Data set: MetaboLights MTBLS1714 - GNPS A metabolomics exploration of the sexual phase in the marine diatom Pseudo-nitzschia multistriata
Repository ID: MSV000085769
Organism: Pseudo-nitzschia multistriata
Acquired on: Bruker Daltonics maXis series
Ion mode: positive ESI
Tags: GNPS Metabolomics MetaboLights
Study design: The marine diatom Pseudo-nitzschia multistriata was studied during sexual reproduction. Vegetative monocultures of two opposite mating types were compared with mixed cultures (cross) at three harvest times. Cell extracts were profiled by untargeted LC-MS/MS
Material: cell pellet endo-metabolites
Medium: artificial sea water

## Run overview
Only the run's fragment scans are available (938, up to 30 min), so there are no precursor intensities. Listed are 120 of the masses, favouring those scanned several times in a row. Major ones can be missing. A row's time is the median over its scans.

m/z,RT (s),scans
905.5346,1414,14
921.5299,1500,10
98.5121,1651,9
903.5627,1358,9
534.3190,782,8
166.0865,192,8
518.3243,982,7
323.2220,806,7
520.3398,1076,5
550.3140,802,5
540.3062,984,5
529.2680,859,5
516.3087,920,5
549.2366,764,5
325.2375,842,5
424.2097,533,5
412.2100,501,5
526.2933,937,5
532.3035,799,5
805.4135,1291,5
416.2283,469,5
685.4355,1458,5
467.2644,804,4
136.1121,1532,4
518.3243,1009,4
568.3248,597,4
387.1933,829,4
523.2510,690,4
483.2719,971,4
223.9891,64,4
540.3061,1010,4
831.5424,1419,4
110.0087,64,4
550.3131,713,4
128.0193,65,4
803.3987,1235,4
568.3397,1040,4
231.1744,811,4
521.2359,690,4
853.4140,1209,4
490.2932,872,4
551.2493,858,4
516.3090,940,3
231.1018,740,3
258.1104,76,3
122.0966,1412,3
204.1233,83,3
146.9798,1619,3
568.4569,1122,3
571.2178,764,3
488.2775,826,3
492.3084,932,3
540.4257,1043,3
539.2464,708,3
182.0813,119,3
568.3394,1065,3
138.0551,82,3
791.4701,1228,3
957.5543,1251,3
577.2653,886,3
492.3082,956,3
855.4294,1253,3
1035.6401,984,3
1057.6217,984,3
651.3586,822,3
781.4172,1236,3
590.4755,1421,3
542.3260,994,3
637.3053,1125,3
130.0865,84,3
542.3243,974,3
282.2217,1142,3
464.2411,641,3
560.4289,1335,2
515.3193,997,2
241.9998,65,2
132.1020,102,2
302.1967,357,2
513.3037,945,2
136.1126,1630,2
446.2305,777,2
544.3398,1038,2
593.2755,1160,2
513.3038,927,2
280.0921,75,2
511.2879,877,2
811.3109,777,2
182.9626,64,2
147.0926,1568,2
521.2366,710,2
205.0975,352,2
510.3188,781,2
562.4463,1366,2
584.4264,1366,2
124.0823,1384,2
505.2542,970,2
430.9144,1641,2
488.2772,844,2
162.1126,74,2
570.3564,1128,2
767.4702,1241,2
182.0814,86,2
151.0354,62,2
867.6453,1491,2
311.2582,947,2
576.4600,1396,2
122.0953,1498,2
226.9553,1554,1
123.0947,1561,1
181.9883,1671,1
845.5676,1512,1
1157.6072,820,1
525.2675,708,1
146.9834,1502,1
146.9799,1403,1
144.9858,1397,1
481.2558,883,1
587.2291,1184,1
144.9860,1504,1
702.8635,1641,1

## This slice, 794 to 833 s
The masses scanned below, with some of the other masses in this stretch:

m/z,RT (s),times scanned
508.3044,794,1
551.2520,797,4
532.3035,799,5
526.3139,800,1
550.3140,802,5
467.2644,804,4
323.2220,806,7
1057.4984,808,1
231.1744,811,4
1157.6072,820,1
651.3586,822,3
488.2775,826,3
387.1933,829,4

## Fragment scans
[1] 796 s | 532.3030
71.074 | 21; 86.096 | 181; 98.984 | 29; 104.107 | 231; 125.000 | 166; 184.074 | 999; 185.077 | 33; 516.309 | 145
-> A weak lead: PC 18:3, C26H46NO8P, [M+H]+. (p = 0.52).
Peak formulas, by exact mass:
86.096 C5H12N+
104.107 C5H14NO+
125.000 C2H6O4P+
184.074 C5H15NO4P+

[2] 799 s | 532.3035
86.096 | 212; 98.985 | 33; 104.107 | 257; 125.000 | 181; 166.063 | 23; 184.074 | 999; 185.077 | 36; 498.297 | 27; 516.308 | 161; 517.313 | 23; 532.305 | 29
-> A weak lead: PC 18:3, C26H46NO8P, [M+H]+. (p = 0.52).
Peak formulas, by exact mass:
86.096 C5H12N+
104.107 C5H14NO+
125.000 C2H6O4P+
184.074 C5H15NO4P+
532.305 C26H47NO8P+ precursor

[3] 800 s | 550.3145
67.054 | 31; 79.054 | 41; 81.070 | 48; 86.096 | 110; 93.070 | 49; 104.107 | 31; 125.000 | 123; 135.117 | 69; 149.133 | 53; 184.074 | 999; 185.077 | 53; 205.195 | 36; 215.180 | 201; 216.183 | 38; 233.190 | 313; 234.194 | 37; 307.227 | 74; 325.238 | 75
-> A weak lead: LPC 18:3;O2, C26H48NO9P, [M+H]+. (p = 0.79).
Peak formulas, by exact mass:
79.054 C6H7+
81.070 C6H9+
86.096 C5H12N+
93.070 C7H9+
125.000 C2H6O4P+
135.117 C10H15+
149.133 C11H17+
184.074 C5H15NO4P+
215.180 C16H23+
233.190 C16H25O+
307.227 C19H31O3+
325.238 C19H33O4+

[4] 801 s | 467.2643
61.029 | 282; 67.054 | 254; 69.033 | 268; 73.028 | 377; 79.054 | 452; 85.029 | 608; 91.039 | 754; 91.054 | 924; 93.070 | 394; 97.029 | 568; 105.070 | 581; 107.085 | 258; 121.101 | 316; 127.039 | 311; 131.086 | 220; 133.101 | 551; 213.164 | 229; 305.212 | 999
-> Probably MGMG 16:4, C25H40O9, as [M+H-H2O]+. (p = 0.79).
Peak formulas, by exact mass:
61.029 C2H5O2+
67.054 C5H7+
69.033 C4H5O+
73.028 C3H5O2+
79.054 C6H7+
85.029 C4H5O2+
91.039 C3H7O3+
91.054 C7H7+
93.070 C7H9+
97.029 C5H5O2+
105.070 C8H9+
107.085 C8H11+
121.101 C9H13+
127.039 C6H7O3+
131.086 C10H11+
133.101 C10H13+
213.164 C16H21+
305.212 C19H29O3+ loss of C6H10O5

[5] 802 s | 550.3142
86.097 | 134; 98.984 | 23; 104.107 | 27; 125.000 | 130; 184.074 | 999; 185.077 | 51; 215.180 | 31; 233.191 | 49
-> The ion is C26H49NO9P+. (p = 0.92).
Peak formulas, by exact mass:
86.097 C5H12N+
125.000 C2H6O4P+
184.074 C5H15NO4P+
233.191 C16H25O+

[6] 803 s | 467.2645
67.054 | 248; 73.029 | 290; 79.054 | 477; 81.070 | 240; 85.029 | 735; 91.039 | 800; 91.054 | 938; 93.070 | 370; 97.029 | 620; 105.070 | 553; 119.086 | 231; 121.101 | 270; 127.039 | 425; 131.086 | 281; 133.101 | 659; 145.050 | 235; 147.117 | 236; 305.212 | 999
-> Probably MGMG 16:4, C25H40O9, as [M+H-H2O]+. (p = 0.79).
Peak formulas, by exact mass:
67.054 C5H7+
73.029 C3H5O2+
79.054 C6H7+
81.070 C6H9+
85.029 C4H5O2+
91.039 C3H7O3+
91.054 C7H7+
93.070 C7H9+
97.029 C5H5O2+
105.070 C8H9+
119.086 C9H11+
121.101 C9H13+
127.039 C6H7O3+
131.086 C10H11+
133.101 C10H13+
145.050 C6H9O4+
147.117 C11H15+
305.212 C19H29O3+ loss of C6H10O5

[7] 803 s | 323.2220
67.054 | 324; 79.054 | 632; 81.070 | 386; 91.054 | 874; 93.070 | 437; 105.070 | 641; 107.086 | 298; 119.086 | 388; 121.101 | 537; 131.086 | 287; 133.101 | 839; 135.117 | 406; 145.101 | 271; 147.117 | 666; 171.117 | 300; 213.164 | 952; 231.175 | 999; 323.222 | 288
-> The ion is C19H31O4+. (p = 1.00).
Peak formulas, by exact mass:
67.054 C5H7+
79.054 C6H7+
81.070 C6H9+
91.054 C7H7+
93.070 C7H9+
105.070 C8H9+
107.086 C8H11+
119.086 C9H11+
121.101 C9H13+
131.086 C10H11+ loss of C9H20O4
133.101 C10H13+ loss of C9H18O4
135.117 C10H15+ loss of C9H16O4
145.101 C11H13+ loss of C8H18O4
147.117 C11H15+ loss of C8H16O4
171.117 C13H15+
213.164 C16H21+
231.175 C16H23O+ loss of C3H8O3
323.222 C19H31O4+ precursor

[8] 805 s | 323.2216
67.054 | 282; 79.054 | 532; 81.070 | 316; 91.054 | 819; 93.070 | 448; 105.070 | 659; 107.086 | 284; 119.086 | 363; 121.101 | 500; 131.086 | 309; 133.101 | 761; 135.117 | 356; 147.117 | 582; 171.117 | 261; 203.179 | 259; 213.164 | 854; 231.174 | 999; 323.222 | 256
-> The ion is C19H31O4+. (p = 1.00).
Peak formulas, by exact mass:
67.054 C5H7+
79.054 C6H7+
81.070 C6H9+
91.054 C7H7+
93.070 C7H9+
105.070 C8H9+
107.086 C8H11+
119.086 C9H11+
121.101 C9H13+
131.086 C10H11+ loss of C9H20O4
133.101 C10H13+ loss of C9H18O4
135.117 C10H15+ loss of C9H16O4
147.117 C11H15+ loss of C8H16O4
171.117 C13H15+
203.179 C15H23+ loss of C4H8O4
213.164 C16H21+
231.174 C16H23O+ loss of C3H8O3
323.222 C19H31O4+ precursor

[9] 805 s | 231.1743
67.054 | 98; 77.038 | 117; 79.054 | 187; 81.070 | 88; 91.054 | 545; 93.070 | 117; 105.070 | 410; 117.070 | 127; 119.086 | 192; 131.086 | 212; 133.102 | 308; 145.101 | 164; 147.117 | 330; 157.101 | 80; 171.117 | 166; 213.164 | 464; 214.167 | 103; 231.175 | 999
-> The ion is C16H23O+. (p = 1.00).
Peak formulas, by exact mass:
67.054 C5H7+ loss of C11H16O
77.038 C6H5+ loss of C10H18O
79.054 C6H7+ loss of C10H16O
81.070 C6H9+ loss of C10H14O
91.054 C7H7+ loss of C9H16O
93.070 C7H9+ loss of C9H14O
105.070 C8H9+ loss of C8H14O
117.070 C9H9+ loss of C7H14O
119.086 C9H11+ loss of C7H12O
131.086 C10H11+ loss of C6H12O
133.102 C10H13+ loss of C6H10O
145.101 C11H13+ loss of C5H10O
147.117 C11H15+ loss of C5H8O
157.101 C12H13+ loss of C4H10O
171.117 C13H15+ loss of C3H8O
213.164 C16H21+ loss of H2O
231.175 C16H23O+ precursor

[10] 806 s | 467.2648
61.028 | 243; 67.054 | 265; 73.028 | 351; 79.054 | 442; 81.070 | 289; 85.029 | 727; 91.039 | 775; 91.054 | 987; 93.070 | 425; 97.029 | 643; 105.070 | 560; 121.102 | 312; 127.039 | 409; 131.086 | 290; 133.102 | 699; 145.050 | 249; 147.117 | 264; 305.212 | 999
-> Probably MGMG 16:4, C25H40O9, as [M+H-H2O]+. (p = 0.79).
Peak formulas, by exact mass:
61.028 C2H5O2+
67.054 C5H7+
73.028 C3H5O2+
79.054 C6H7+
81.070 C6H9+
85.029 C4H5O2+
91.039 C3H7O3+
91.054 C7H7+
93.070 C7H9+
97.029 C5H5O2+
105.070 C8H9+
121.102 C9H13+
127.039 C6H7O3+
131.086 C10H11+
133.102 C10H13+
145.050 C6H9O4+
147.117 C11H15+
305.212 C19H29O3+ loss of C6H10O5

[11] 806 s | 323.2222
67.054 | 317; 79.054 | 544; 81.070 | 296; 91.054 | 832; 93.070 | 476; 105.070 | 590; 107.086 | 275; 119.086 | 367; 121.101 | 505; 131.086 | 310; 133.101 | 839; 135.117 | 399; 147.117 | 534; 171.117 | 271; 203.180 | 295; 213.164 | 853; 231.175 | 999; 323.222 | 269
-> The ion is C19H31O4+. (p = 1.00).
Peak formulas, by exact mass:
67.054 C5H7+
79.054 C6H7+
81.070 C6H9+
91.054 C7H7+
93.070 C7H9+
105.070 C8H9+
107.086 C8H11+
119.086 C9H11+
121.101 C9H13+
131.086 C10H11+ loss of C9H20O4
133.101 C10H13+ loss of C9H18O4
135.117 C10H15+ loss of C9H16O4
147.117 C11H15+ loss of C8H16O4
171.117 C13H15+
203.180 C15H23+ loss of C4H8O4
213.164 C16H21+
231.175 C16H23O+ loss of C3H8O3
323.222 C19H31O4+ precursor

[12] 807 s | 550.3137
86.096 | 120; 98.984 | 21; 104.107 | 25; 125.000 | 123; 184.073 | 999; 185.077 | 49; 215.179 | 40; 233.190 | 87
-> A weak lead: LPC 18:3;O2, C26H48NO9P, [M+H]+. (p = 0.81).
Peak formulas, by exact mass:
86.096 C5H12N+
125.000 C2H6O4P+
184.073 C5H15NO4P+
233.190 C16H25O+

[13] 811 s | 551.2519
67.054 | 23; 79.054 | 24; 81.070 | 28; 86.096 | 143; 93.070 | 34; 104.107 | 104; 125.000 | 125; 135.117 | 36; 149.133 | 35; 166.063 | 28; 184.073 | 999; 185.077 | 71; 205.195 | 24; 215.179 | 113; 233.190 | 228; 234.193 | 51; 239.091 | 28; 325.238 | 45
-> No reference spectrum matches. Formula: undetermined. Low-mass fragments fit 104.107 C5H14NO+, 86.096 C5H12N+.

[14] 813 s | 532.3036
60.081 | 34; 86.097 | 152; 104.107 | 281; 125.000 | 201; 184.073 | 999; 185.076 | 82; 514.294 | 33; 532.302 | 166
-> This mass peaks at the same time as that of scan 3, and together they fit one molecule, C26H48NO9P, as [M+H]+ there and [M+H-H2O]+ here. Without that clue: A weak lead: PC 18:3, C26H46NO8P, [M+H]+. (p = 0.52).
Peak formulas, by exact mass:
86.097 C5H12N+
104.107 C5H14NO+
125.000 C2H6O4P+
184.073 C5H15NO4P+
532.302 C26H47NO8P+ precursor

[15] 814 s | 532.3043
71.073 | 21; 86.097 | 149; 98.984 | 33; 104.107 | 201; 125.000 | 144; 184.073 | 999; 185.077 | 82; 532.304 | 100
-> This mass peaks at the same time as that of scan 3, and together they fit one molecule, C26H48NO9P, as [M+H]+ there and [M+H-H2O]+ here. Without that clue: A weak lead: PC 18:3, C26H46NO8P, [M+H]+. (p = 0.52).
Peak formulas, by exact mass:
86.097 C5H12N+
104.107 C5H14NO+
125.000 C2H6O4P+
184.073 C5H15NO4P+
532.304 C26H47NO8P+ precursor

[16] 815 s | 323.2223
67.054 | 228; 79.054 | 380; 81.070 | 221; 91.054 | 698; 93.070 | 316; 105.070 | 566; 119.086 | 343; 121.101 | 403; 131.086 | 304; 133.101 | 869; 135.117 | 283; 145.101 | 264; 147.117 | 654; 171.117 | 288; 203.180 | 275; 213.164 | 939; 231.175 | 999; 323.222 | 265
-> The ion is C19H31O4+. (p = 1.00).
Peak formulas, by exact mass:
67.054 C5H7+
79.054 C6H7+
81.070 C6H9+
91.054 C7H7+
93.070 C7H9+
105.070 C8H9+
119.086 C9H11+
121.101 C9H13+
131.086 C10H11+ loss of C9H20O4
133.101 C10H13+ loss of C9H18O4
135.117 C10H15+ loss of C9H16O4
145.101 C11H13+ loss of C8H18O4
147.117 C11H15+ loss of C8H16O4
171.117 C13H15+
203.180 C15H23+ loss of C4H8O4
213.164 C16H21+
231.175 C16H23O+ loss of C3H8O3
323.222 C19H31O4+ precursor

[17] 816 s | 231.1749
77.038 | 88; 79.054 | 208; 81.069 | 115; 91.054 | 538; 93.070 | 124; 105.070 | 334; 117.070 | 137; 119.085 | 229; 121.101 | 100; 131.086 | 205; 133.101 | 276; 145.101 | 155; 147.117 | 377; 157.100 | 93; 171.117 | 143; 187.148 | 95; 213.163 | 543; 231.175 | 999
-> The ion is C16H23O+. (p = 1.00).
Peak formulas, by exact mass:
77.038 C6H5+ loss of C10H18O
79.054 C6H7+ loss of C10H16O
81.069 C6H9+ loss of C10H14O
91.054 C7H7+ loss of C9H16O
93.070 C7H9+ loss of C9H14O
105.070 C8H9+ loss of C8H14O
117.070 C9H9+ loss of C7H14O
119.085 C9H11+ loss of C7H12O
121.101 C9H13+ loss of C7H10O
131.086 C10H11+ loss of C6H12O
133.101 C10H13+ loss of C6H10O
145.101 C11H13+ loss of C5H10O
147.117 C11H15+ loss of C5H8O
171.117 C13H15+ loss of C3H8O
187.148 C14H19+ loss of C2H4O
213.163 C16H21+ loss of H2O
231.175 C16H23O+ precursor

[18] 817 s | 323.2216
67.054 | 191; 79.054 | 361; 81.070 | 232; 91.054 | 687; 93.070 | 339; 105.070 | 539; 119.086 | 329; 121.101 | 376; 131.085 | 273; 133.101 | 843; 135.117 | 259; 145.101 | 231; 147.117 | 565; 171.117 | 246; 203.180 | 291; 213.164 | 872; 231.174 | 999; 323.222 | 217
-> The ion is C19H31O4+. (p = 1.00).
Peak formulas, by exact mass:
67.054 C5H7+
79.054 C6H7+
81.070 C6H9+
91.054 C7H7+
93.070 C7H9+
105.070 C8H9+
119.086 C9H11+
121.101 C9H13+
131.085 C10H11+ loss of C9H20O4
133.101 C10H13+ loss of C9H18O4
135.117 C10H15+ loss of C9H16O4
145.101 C11H13+ loss of C8H18O4
147.117 C11H15+ loss of C8H16O4
171.117 C13H15+
203.180 C15H23+ loss of C4H8O4
213.164 C16H21+
231.174 C16H23O+ loss of C3H8O3
323.222 C19H31O4+ precursor

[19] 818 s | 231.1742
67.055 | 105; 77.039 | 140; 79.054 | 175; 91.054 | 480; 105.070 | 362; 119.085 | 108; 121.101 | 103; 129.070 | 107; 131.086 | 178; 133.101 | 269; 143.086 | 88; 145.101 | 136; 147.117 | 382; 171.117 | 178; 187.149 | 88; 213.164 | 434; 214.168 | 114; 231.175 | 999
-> The ion is C16H23O+. (p = 1.00).
Peak formulas, by exact mass:
67.055 C5H7+ loss of C11H16O
77.039 C6H5+ loss of C10H18O
79.054 C6H7+ loss of C10H16O
91.054 C7H7+ loss of C9H16O
105.070 C8H9+ loss of C8H14O
119.085 C9H11+ loss of C7H12O
121.101 C9H13+ loss of C7H10O
129.070 C10H9+ loss of C6H14O
131.086 C10H11+ loss of C6H12O
133.101 C10H13+ loss of C6H10O
143.086 C11H11+ loss of C5H12O
145.101 C11H13+ loss of C5H10O
147.117 C11H15+ loss of C5H8O
171.117 C13H15+ loss of C3H8O
187.149 C14H19+ loss of C2H4O
213.164 C16H21+ loss of H2O
231.175 C16H23O+ precursor

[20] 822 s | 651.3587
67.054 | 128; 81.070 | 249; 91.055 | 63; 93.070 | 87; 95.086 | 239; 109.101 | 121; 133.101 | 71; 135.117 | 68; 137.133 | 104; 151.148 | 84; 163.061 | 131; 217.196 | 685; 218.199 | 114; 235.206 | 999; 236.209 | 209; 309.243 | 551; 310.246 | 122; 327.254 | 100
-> Ion formula probably C31H55O14+.
Peak formulas, by exact mass:
67.054 C5H7+
81.070 C6H9+
91.055 C7H7+
93.070 C7H9+
95.086 C7H11+
109.101 C8H13+
133.101 C10H13+
135.117 C10H15+
137.133 C10H17+
151.148 C11H19+
163.061 C6H11O5+
217.196 C16H25+
235.206 C16H27O+
309.243 C19H33O3+
327.254 C19H35O4+

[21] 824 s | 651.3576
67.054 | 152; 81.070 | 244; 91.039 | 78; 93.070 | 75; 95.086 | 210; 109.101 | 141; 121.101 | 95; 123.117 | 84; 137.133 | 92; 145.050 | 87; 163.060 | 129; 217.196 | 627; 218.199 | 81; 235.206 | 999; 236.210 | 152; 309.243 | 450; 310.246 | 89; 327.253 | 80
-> Ion formula probably C31H55O14+.
Peak formulas, by exact mass:
67.054 C5H7+
81.070 C6H9+
91.039 C3H7O3+
93.070 C7H9+
95.086 C7H11+
109.101 C8H13+
121.101 C9H13+
123.117 C9H15+
137.133 C10H17+
145.050 C6H9O4+
163.060 C6H11O5+
217.196 C16H25+
235.206 C16H27O+
309.243 C19H33O3+
327.253 C19H35O4+

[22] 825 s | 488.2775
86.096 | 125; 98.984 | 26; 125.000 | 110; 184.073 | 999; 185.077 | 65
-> The ion is C24H43NO7P+. (p = 0.99). Class: Glycerophospholipids.
Peak formulas, by exact mass:
86.096 C5H12N+
125.000 C2H6O4P+
184.073 C5H15NO4P+

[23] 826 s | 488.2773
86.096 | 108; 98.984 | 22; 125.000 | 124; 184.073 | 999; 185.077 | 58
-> The ion is C24H43NO7P+. (p = 0.99). Class: Glycerophospholipids.
Peak formulas, by exact mass:
86.096 C5H12N+
125.000 C2H6O4P+
184.073 C5H15NO4P+

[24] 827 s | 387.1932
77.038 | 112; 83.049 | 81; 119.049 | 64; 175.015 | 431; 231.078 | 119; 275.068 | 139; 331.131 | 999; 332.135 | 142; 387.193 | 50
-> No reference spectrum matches. Formula candidates: C19H32O6P+, score 0.39. Neutral losses: C4H8 to 331.131. Low-mass fragments fit 77.038 C6H5+.

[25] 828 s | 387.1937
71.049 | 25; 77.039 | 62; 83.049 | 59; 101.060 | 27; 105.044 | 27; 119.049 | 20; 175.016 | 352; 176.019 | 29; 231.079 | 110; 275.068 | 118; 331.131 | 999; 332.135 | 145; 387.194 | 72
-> Ion formula probably C19H32O6P+. (p = 0.66).
Peak formulas, by exact mass:
77.039 C6H5+
83.049 C5H7O+
175.016 C6H8O4P+
231.079 C10H16O4P+ loss of C9H16O2
275.068 C11H16O6P+ loss of C8H16
331.131 C15H24O6P+ loss of C4H8
387.194 C19H32O6P+ precursor
Chance of each structure for C19H31O6P [M+H]+:
CC(C)(C)c1ccc(OP2(=O)OCC(CO)(CO)CO2)c(C(C)(C)C)c1 (in silico): 0.18
something else: 0.82

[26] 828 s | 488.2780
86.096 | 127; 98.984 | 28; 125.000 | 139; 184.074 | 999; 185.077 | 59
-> The ion is C24H43NO7P+. (p = 0.99). Class: Glycerophospholipids.
Peak formulas, by exact mass:
86.096 C5H12N+
125.000 C2H6O4P+
184.074 C5H15NO4P+

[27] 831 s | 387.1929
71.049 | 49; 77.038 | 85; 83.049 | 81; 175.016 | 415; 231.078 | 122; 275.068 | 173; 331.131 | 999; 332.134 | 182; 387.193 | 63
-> Ion formula probably C19H32O6P+. (p = 0.66).
Peak formulas, by exact mass:
71.049 C4H7O+
77.038 C6H5+
83.049 C5H7O+
175.016 C6H8O4P+
231.078 C10H16O4P+ loss of C9H16O2
275.068 C11H16O6P+ loss of C8H16
331.131 C15H24O6P+ loss of C4H8
387.193 C19H32O6P+ precursor
Chance of each structure for C19H31O6P [M+H]+:
CC(C)(C)c1ccc(OP2(=O)OCC(CO)(CO)CO2)c(C(C)(C)C)c1 (in silico): 0.18
something else: 0.82

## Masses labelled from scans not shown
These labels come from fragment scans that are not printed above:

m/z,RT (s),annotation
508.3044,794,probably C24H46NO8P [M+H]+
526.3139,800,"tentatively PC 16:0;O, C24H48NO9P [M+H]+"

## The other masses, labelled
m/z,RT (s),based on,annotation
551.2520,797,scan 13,unknown
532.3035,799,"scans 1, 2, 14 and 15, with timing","tentatively PC 18:3, C26H46NO8P [M+H]+, though it may just be [M+H-H2O]+ of the molecule that gives 550.3140 (tentatively LPC 18:3;O2)"
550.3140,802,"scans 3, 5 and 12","tentatively LPC 18:3;O2, C26H48NO9P [M+H]+"
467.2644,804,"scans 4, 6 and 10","likely MGMG 16:4, C25H40O9 [M+H-H2O]+"
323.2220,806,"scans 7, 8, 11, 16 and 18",C19H31O4+
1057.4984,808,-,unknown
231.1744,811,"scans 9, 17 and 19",C16H23O+
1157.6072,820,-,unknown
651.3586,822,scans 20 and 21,tentatively C31H55O14+
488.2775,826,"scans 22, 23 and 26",C24H43NO7P+
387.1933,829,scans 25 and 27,tentatively C19H32O6P+